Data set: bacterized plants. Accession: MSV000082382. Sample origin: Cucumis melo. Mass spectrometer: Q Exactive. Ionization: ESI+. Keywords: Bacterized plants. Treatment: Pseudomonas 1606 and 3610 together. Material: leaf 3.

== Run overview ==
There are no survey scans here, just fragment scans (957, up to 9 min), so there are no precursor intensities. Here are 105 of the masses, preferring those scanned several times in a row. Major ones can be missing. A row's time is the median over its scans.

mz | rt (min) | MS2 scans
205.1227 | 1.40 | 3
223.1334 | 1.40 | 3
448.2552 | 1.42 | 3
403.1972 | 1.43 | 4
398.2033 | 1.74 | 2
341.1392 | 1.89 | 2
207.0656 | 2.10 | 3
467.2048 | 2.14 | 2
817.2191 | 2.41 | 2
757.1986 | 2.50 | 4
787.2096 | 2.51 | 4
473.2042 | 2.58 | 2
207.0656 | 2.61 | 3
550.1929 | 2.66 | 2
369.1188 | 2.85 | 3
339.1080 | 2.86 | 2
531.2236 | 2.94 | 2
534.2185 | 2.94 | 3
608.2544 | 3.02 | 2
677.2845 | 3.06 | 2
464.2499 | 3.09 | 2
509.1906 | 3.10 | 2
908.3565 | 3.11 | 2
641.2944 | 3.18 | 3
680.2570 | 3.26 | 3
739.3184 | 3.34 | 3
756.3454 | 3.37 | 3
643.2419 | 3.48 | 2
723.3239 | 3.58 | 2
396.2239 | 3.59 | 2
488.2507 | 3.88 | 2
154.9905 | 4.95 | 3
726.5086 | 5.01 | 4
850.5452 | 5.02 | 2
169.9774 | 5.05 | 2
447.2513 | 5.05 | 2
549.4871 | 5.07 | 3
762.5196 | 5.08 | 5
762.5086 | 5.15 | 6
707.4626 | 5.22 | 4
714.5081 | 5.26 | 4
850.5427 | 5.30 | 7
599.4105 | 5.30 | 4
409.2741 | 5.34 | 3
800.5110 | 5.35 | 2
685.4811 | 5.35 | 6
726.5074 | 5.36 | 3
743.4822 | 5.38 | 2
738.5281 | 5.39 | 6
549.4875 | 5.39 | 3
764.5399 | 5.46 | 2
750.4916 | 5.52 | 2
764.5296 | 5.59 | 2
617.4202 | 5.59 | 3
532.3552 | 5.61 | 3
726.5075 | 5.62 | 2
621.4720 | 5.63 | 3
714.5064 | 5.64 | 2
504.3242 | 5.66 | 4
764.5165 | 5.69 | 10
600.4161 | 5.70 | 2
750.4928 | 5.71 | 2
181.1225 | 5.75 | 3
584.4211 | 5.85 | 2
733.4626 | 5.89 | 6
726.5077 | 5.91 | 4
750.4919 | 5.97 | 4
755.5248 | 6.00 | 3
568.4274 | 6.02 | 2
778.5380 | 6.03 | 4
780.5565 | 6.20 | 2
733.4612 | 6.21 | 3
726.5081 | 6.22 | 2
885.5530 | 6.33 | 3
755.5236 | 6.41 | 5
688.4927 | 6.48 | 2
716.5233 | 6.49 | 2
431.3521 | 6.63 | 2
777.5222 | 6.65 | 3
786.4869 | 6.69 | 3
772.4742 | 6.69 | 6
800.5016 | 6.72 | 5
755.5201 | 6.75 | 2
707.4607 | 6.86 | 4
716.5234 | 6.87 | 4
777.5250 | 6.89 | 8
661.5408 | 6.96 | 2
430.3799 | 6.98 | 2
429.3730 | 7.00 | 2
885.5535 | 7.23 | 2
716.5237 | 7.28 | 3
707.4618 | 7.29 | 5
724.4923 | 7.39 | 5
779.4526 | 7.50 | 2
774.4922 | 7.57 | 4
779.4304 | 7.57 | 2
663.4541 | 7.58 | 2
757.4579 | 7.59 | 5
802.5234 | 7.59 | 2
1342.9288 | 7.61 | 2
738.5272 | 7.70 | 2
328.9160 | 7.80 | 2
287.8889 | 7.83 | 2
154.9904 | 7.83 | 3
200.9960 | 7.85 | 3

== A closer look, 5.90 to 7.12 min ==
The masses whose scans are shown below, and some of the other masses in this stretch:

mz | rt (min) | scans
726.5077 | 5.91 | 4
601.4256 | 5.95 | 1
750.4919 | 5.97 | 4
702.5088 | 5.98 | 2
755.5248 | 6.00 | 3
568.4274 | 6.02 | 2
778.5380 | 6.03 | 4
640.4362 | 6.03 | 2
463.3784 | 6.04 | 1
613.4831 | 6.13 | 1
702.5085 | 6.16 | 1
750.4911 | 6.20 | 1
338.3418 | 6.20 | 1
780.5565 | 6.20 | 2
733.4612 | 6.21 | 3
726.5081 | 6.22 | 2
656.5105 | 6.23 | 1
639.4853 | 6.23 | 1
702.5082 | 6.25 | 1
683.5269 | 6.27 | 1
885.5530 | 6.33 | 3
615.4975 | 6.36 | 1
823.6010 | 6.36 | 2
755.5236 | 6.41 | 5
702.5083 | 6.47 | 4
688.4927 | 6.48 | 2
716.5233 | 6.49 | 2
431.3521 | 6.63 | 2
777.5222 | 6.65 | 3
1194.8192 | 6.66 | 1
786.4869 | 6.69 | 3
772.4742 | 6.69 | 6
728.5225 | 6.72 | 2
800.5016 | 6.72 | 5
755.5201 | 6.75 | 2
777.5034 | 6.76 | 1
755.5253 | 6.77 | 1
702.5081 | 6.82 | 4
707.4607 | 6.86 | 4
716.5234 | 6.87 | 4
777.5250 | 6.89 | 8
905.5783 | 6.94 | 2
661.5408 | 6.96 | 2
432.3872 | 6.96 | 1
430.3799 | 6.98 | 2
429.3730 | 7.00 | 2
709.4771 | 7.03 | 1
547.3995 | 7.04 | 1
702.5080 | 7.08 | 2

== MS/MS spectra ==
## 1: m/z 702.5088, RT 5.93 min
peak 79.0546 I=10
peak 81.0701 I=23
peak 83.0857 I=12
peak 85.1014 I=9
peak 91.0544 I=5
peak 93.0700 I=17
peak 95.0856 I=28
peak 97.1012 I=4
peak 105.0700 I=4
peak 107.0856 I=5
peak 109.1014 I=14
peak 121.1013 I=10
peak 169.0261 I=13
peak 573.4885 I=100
Composition C38H73NO8P+; not identified further. Class: Glycerophospholipids.
Annotated peaks:
- 573.4885 C37H65O4+
- 169.0261 C4H10O5P+
- 121.1013 C9H13+
- 109.1014 C8H13+
- 107.0856 C8H11+
- 105.0700 C8H9+
- 97.1012 C7H13+
- 95.0856 C7H11+
- 93.0700 C7H9+
- 91.0544 C7H7+
- 85.1014 C6H13+
- 83.0857 C6H11+
- 81.0701 C6H9+
- 79.0546 C6H7+

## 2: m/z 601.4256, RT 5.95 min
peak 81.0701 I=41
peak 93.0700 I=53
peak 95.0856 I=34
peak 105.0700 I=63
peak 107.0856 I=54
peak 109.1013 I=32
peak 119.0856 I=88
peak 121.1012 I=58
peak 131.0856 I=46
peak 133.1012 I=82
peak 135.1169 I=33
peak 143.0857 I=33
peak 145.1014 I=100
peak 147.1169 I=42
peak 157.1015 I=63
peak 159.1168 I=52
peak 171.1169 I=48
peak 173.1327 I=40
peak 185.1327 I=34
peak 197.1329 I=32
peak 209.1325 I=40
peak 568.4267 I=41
Composition C40H57O4+; not identified further. Class: Prenol lipids.
Annotated peaks:
- 209.1325 C16H17+
- 197.1329 C15H17+
- 185.1327 C14H17+
- 173.1327 C13H17+
- 171.1169 C13H15+
- 159.1168 C12H15+
- 157.1015 C12H13+
- 147.1169 C11H15+
- 145.1014 C11H13+
- 143.0857 C11H11+
- 135.1169 C10H15+
- 133.1012 C10H13+
- 131.0856 C10H11+
- 121.1012 C9H13+
- 119.0856 C9H11+
- 109.1013 C8H13+
- 107.0856 C8H11+
- 105.0700 C8H9+
- 95.0856 C7H11+
- 93.0700 C7H9+
- 81.0701 C6H9+

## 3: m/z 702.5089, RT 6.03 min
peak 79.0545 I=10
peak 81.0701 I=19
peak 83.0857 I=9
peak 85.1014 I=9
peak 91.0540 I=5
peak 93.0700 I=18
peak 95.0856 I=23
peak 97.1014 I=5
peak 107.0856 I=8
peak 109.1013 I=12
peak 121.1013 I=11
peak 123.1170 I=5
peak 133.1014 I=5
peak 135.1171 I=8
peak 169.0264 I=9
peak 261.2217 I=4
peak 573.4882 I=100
Composition C38H73NO8P+; not identified further.
Annotated peaks:
- 573.4882 C37H65O4+
- 261.2217 C18H29O+
- 169.0264 C4H10O5P+
- 135.1171 C10H15+
- 133.1014 C10H13+
- 123.1170 C9H15+
- 121.1013 C9H13+
- 109.1013 C8H13+
- 107.0856 C8H11+
- 97.1014 C7H13+
- 95.0856 C7H11+
- 93.0700 C7H9+
- 91.0540 C7H7+
- 85.1014 C6H13+
- 83.0857 C6H11+
- 81.0701 C6H9+
- 79.0545 C6H7+

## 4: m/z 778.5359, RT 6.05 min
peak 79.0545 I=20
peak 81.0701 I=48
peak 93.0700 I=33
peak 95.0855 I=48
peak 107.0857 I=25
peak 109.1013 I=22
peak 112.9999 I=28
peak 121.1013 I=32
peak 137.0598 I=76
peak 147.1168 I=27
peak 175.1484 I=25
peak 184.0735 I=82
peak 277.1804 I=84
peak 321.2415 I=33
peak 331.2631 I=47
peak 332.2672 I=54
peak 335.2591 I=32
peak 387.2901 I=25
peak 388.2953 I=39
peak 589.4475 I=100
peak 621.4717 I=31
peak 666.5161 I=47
Lipid: PC 36:6 (C44H76NO8P, [M+H]+).
Annotated peaks:
- 666.5161 C43H71O3P+•
- 387.2901 C25H39O3+
- 335.2591 C21H35O3+
- 331.2631 C22H35O2+
- 321.2415 C20H33O3+
- 277.1804 C17H25O3+
- 184.0735 C5H15NO4P+
- 175.1484 C13H19+
- 147.1168 C11H15+
- 137.0598 C8H9O2+
- 121.1013 C9H13+
- 112.9999 CH6O4P+
- 109.1013 C8H13+
- 107.0857 C8H11+
- 95.0855 C7H11+
- 93.0700 C7H9+
- 81.0701 C6H9+
- 79.0545 C6H7+

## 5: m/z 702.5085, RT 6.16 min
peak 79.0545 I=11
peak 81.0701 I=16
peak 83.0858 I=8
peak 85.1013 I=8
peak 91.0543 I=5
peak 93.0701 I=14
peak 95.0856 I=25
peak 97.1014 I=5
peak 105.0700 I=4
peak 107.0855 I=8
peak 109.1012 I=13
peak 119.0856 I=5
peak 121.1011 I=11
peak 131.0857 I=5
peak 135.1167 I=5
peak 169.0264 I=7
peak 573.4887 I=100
Composition C38H73NO8P+; not identified further. Class: Glycerophospholipids.
Annotated peaks:
- 573.4887 C37H65O4+
- 169.0264 C4H10O5P+
- 135.1167 C10H15+
- 131.0857 C10H11+
- 121.1011 C9H13+
- 119.0856 C9H11+
- 109.1012 C8H13+
- 107.0855 C8H11+
- 105.0700 C8H9+
- 97.1014 C7H13+
- 95.0856 C7H11+
- 93.0701 C7H9+
- 91.0543 C7H7+
- 85.1013 C6H13+
- 83.0858 C6H11+
- 81.0701 C6H9+
- 79.0545 C6H7+

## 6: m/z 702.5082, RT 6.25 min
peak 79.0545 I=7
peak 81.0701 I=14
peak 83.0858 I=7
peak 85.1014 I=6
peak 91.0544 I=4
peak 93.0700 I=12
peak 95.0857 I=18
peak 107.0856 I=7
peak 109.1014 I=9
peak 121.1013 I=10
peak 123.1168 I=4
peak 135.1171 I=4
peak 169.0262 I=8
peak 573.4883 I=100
Composition C38H73NO8P+; not identified further. Class: Glycerophospholipids.
Annotated peaks:
- 573.4883 C37H65O4+
- 169.0262 C4H10O5P+
- 135.1171 C10H15+
- 123.1168 C9H15+
- 121.1013 C9H13+
- 109.1014 C8H13+
- 107.0856 C8H11+
- 95.0857 C7H11+
- 93.0700 C7H9+
- 91.0544 C7H7+
- 85.1014 C6H13+
- 83.0858 C6H11+
- 81.0701 C6H9+
- 79.0545 C6H7+

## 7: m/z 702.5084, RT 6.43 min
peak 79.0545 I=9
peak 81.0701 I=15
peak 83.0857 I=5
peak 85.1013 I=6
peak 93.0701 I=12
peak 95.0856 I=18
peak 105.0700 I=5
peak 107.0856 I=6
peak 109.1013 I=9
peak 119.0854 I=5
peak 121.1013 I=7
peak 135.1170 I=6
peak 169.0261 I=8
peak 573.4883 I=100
Composition C38H73NO8P+; not identified further. Class: Glycerophospholipids.
Annotated peaks:
- 573.4883 C37H65O4+
- 169.0261 C4H10O5P+
- 135.1170 C10H15+
- 121.1013 C9H13+
- 119.0854 C9H11+
- 109.1013 C8H13+
- 107.0856 C8H11+
- 105.0700 C8H9+
- 95.0856 C7H11+
- 93.0701 C7H9+
- 85.1013 C6H13+
- 83.0857 C6H11+
- 81.0701 C6H9+
- 79.0545 C6H7+

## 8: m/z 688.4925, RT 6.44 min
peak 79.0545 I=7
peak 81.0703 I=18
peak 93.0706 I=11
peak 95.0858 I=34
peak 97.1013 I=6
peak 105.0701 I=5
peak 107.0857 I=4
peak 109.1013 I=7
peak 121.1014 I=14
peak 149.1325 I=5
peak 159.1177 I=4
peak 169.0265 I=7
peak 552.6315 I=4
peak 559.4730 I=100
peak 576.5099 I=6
Composition C37H71NO8P+; not identified further.
Annotated peaks:
- 559.4730 C36H63O4+
- 169.0265 C4H10O5P+
- 159.1177 C12H15+
- 149.1325 C11H17+
- 121.1014 C9H13+
- 109.1013 C8H13+
- 107.0857 C8H11+
- 105.0701 C8H9+
- 97.1013 C7H13+
- 95.0858 C7H11+
- 93.0706 C7H9+
- 81.0703 C6H9+
- 79.0545 C6H7+

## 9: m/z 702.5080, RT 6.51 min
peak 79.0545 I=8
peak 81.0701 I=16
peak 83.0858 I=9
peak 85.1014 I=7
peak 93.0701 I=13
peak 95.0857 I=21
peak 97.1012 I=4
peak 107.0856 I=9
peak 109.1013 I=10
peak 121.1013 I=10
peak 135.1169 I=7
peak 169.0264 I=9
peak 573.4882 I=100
Composition C38H73NO8P+; not identified further. Class: Glycerophospholipids.
Annotated peaks:
- 573.4882 C37H65O4+
- 169.0264 C4H10O5P+
- 135.1169 C10H15+
- 121.1013 C9H13+
- 109.1013 C8H13+
- 107.0856 C8H11+
- 97.1012 C7H13+
- 95.0857 C7H11+
- 93.0701 C7H9+
- 85.1014 C6H13+
- 83.0858 C6H11+
- 81.0701 C6H9+
- 79.0545 C6H7+

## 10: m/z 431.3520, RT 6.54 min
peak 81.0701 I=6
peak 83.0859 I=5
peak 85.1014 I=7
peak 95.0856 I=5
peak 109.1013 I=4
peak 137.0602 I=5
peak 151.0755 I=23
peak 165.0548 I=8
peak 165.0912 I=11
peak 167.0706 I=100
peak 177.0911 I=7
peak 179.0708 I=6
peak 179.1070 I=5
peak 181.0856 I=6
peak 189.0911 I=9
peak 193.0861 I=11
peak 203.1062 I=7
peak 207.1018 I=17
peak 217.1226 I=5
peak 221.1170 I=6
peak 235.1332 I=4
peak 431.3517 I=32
Composition C28H47O3+; not identified further.
Annotated peaks:
- 431.3517 precursor
- 235.1332 C14H19O3+ (loss of C14H28)
- 221.1170 C13H17O3+
- 217.1226 C14H17O2+
- 207.1018 C12H15O3+
- 203.1062 C13H15O2+
- 193.0861 C11H13O3+
- 189.0911 C12H13O2+
- 181.0856 C10H13O3+
- 179.1070 C11H15O2+
- 179.0708 C10H11O3+
- 177.0911 C11H13O2+
- 167.0706 C9H11O3+
- 165.0912 C10H13O2+
- 165.0548 C9H9O3+
- 151.0755 C9H11O2+
- 137.0602 C8H9O2+
- 109.1013 C8H13+
- 95.0856 C7H11+
- 85.1014 C6H13+
- 83.0859 C6H11+
- 81.0701 C6H9+

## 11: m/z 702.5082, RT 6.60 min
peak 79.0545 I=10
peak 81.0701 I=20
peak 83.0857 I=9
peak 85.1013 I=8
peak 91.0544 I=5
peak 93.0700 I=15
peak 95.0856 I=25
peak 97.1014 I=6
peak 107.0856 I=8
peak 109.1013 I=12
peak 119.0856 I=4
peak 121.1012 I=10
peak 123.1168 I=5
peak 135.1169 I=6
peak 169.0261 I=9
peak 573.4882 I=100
Composition C38H73NO8P+; not identified further.
Annotated peaks:
- 573.4882 C37H65O4+
- 169.0261 C4H10O5P+
- 135.1169 C10H15+
- 123.1168 C9H15+
- 121.1012 C9H13+
- 119.0856 C9H11+
- 109.1013 C8H13+
- 107.0856 C8H11+
- 97.1014 C7H13+
- 95.0856 C7H11+
- 93.0700 C7H9+
- 91.0544 C7H7+
- 85.1013 C6H13+
- 83.0857 C6H11+
- 81.0701 C6H9+
- 79.0545 C6H7+

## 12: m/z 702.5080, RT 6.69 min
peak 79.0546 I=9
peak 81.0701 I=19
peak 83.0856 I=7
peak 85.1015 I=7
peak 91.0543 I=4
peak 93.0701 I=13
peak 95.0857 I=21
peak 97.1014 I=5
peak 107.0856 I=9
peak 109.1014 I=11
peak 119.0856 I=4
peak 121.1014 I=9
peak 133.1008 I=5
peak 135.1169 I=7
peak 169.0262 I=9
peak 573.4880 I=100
Composition C38H73NO8P+; not identified further.
Annotated peaks:
- 573.4880 C37H65O4+
- 169.0262 C4H10O5P+
- 135.1169 C10H15+
- 133.1008 C10H13+
- 121.1014 C9H13+
- 119.0856 C9H11+
- 109.1014 C8H13+
- 107.0856 C8H11+
- 97.1014 C7H13+
- 95.0857 C7H11+
- 93.0701 C7H9+
- 91.0543 C7H7+
- 85.1015 C6H13+
- 83.0856 C6H11+
- 81.0701 C6H9+
- 79.0546 C6H7+

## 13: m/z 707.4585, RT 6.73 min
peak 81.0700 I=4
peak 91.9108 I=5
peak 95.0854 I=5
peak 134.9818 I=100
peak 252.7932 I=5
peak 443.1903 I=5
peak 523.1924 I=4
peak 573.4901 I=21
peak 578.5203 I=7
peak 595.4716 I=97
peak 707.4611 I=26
Likely formula C38H69O8P ([M+Na]+, ion C38H69NaO8P+). Class: Glycerophospholipids.
Annotated peaks:
- 707.4611 precursor
- 573.4901 C37H65O4+ (loss of CH4NaO4P)
- 134.9818 CH5NaO4P+
- 95.0854 C7H11+
- 81.0700 C6H9+

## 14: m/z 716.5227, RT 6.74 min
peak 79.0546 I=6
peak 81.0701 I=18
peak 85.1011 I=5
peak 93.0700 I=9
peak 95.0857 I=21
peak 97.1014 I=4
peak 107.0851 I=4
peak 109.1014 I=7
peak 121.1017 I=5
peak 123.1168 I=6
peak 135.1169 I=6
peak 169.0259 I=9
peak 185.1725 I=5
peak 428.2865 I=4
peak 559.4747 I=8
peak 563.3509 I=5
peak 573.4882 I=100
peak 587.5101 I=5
Composition C39H75NO8P+; not identified further.
Annotated peaks:
- 573.4882 C37H65O4+
- 559.4747 C36H63O4+
- 169.0259 C4H10O5P+
- 135.1169 C10H15+
- 123.1168 C9H15+
- 121.1017 C9H13+
- 109.1014 C8H13+
- 107.0851 C8H11+
- 97.1014 C7H13+
- 95.0857 C7H11+
- 93.0700 C7H9+
- 85.1011 C6H13+
- 81.0701 C6H9+
- 79.0546 C6H7+

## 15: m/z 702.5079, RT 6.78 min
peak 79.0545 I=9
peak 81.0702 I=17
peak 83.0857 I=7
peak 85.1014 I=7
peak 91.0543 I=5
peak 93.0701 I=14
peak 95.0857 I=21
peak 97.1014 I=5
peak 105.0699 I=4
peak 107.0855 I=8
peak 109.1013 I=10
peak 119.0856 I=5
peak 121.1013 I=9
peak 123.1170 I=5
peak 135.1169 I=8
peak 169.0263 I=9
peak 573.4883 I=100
Composition C38H73NO8P+; not identified further. Class: Glycerophospholipids.
Annotated peaks:
- 573.4883 C37H65O4+
- 169.0263 C4H10O5P+
- 135.1169 C10H15+
- 123.1170 C9H15+
- 121.1013 C9H13+
- 119.0856 C9H11+
- 109.1013 C8H13+
- 107.0855 C8H11+
- 105.0699 C8H9+
- 97.1014 C7H13+
- 95.0857 C7H11+
- 93.0701 C7H9+
- 91.0543 C7H7+
- 85.1014 C6H13+
- 83.0857 C6H11+
- 81.0702 C6H9+
- 79.0545 C6H7+

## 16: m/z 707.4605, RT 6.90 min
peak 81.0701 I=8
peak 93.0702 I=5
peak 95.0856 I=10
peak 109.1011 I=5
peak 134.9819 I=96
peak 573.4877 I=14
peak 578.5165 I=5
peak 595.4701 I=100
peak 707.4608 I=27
Likely formula C38H69O8P ([M+Na]+, ion C38H69NaO8P+).
Annotated peaks:
- 707.4608 precursor
- 134.9819 CH5NaO4P+
- 109.1011 C8H13+
- 95.0856 C7H11+
- 93.0702 C7H9+
- 81.0701 C6H9+

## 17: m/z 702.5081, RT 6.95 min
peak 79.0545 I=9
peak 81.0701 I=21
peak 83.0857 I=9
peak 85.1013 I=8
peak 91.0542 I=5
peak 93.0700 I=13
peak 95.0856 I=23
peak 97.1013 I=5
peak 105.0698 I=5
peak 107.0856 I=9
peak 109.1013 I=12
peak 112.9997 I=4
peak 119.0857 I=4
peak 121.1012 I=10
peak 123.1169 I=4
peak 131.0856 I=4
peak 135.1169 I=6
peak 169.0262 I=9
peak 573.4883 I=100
Composition C38H73NO8P+; not identified further.
Annotated peaks:
- 573.4883 C37H65O4+
- 169.0262 C4H10O5P+
- 135.1169 C10H15+
- 131.0856 C10H11+
- 123.1169 C9H15+
- 121.1012 C9H13+
- 119.0857 C9H11+
- 112.9997 CH6O4P+
- 109.1013 C8H13+
- 107.0856 C8H11+
- 105.0698 C8H9+
- 97.1013 C7H13+
- 95.0856 C7H11+
- 93.0700 C7H9+
- 91.0542 C7H7+
- 85.1013 C6H13+
- 83.0857 C6H11+
- 81.0701 C6H9+
- 79.0545 C6H7+

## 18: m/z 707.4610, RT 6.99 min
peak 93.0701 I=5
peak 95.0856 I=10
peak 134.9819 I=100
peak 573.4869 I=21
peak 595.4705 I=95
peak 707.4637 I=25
Likely formula C38H69O8P ([M+Na]+, ion C38H69NaO8P+).
Annotated peaks:
- 707.4637 precursor
- 134.9819 CH5NaO4P+
- 95.0856 C7H11+
- 93.0701 C7H9+

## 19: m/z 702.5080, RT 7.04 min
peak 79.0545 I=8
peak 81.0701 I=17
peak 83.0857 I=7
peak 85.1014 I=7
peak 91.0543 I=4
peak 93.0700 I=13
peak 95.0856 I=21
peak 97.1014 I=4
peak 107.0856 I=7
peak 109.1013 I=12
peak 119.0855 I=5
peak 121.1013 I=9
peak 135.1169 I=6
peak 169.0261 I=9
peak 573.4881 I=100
Composition C38H73NO8P+; not identified further. Class: Glycerophospholipids.
Annotated peaks:
- 573.4881 C37H65O4+
- 169.0261 C4H10O5P+
- 135.1169 C10H15+
- 121.1013 C9H13+
- 119.0855 C9H11+
- 109.1013 C8H13+
- 107.0856 C8H11+
- 97.1014 C7H13+
- 95.0856 C7H11+
- 93.0700 C7H9+
- 91.0543 C7H7+
- 85.1014 C6H13+
- 83.0857 C6H11+
- 81.0701 C6H9+
- 79.0545 C6H7+

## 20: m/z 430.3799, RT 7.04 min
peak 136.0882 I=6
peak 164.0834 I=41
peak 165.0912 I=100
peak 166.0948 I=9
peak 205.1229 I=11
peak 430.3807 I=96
Level 3: C29H50O2 | [M]+ | alpha-Tocopherol or isomer | Cc1c(C)c2c(c(C)c1O)CCC(C)(CCCC(C)CCCC(C)CCCC(C)C)O2 The spectrum does not place double bonds or branches.
Annotated peaks:
- 430.3807 precursor
- 205.1229 C13H17O2+
- 165.0912 C10H13O2+

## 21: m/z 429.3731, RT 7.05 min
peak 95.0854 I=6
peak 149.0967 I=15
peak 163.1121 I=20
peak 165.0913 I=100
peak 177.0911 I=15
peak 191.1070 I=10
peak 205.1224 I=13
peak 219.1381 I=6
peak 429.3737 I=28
Composition C29H49O2+; not identified further.
Annotated peaks:
- 429.3737 precursor
- 219.1381 C14H19O2+
- 205.1224 C13H17O2+
- 191.1070 C12H15O2+
- 177.0911 C11H13O2+
- 165.0913 C10H13O2+
- 163.1121 C11H15O+
- 149.0967 C10H13O+
- 95.0854 C7H11+

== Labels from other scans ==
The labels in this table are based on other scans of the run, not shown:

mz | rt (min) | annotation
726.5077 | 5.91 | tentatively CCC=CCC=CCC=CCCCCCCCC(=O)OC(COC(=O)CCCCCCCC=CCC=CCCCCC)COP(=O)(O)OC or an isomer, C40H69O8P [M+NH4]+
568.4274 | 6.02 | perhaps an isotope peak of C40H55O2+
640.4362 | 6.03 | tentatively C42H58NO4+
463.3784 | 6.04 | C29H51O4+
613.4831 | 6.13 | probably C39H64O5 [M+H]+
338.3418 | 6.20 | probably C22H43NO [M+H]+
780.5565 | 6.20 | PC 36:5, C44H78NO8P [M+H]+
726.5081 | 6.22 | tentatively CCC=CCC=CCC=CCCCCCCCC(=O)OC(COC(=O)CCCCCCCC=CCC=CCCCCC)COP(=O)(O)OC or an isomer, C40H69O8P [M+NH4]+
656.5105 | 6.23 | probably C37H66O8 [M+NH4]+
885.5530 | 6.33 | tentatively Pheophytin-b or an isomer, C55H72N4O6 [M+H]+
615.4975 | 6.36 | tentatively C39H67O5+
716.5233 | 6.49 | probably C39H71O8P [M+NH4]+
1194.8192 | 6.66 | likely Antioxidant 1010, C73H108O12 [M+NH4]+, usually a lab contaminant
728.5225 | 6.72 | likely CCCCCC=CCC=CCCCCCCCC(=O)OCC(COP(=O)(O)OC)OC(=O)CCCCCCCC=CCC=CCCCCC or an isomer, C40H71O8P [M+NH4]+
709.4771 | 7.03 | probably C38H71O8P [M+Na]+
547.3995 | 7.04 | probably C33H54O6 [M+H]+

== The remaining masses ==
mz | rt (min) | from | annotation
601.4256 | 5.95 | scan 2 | C40H57O4+
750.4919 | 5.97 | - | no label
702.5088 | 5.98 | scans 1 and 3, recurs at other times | C38H73NO8P+ (perhaps background, or a peak's tail)
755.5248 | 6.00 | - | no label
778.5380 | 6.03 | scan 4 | PC 36:6, C44H76NO8P [M+H]+
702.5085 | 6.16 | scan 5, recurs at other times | C38H73NO8P+ (perhaps background, or a peak's tail)
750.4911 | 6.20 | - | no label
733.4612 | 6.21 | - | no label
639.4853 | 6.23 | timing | probably [M+H]+ of the molecule that gives 656.5105 (C37H66O8)
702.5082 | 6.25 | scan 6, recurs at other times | C38H73NO8P+ (perhaps background, or a peak's tail)
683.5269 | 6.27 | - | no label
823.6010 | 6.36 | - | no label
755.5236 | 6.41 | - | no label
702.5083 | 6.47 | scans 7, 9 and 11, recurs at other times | C38H73NO8P+ (perhaps background, or a peak's tail)
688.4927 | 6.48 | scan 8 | C37H71NO8P+
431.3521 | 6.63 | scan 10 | C28H47O3+
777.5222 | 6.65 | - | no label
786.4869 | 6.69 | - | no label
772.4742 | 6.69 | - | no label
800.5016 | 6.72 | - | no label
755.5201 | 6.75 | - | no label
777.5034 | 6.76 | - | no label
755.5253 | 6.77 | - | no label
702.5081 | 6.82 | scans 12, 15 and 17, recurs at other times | C38H73NO8P+ (perhaps background, or a peak's tail)
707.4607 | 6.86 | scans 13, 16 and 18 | probably C38H69O8P [M+Na]+
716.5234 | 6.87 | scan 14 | C39H75NO8P+
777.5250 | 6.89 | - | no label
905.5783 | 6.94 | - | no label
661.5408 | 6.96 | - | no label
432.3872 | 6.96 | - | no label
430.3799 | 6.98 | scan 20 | tentatively alpha-Tocopherol or an isomer, C29H50O2 [M]+
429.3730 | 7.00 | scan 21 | C29H49O2+
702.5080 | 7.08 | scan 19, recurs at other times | C38H73NO8P+ (perhaps background, or a peak's tail)

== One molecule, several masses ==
- At 6.23 min, 2 masses probably come from one molecule, C37H66O8: 656.5105 [M+NH4]+ and 639.4853 [M+H]+.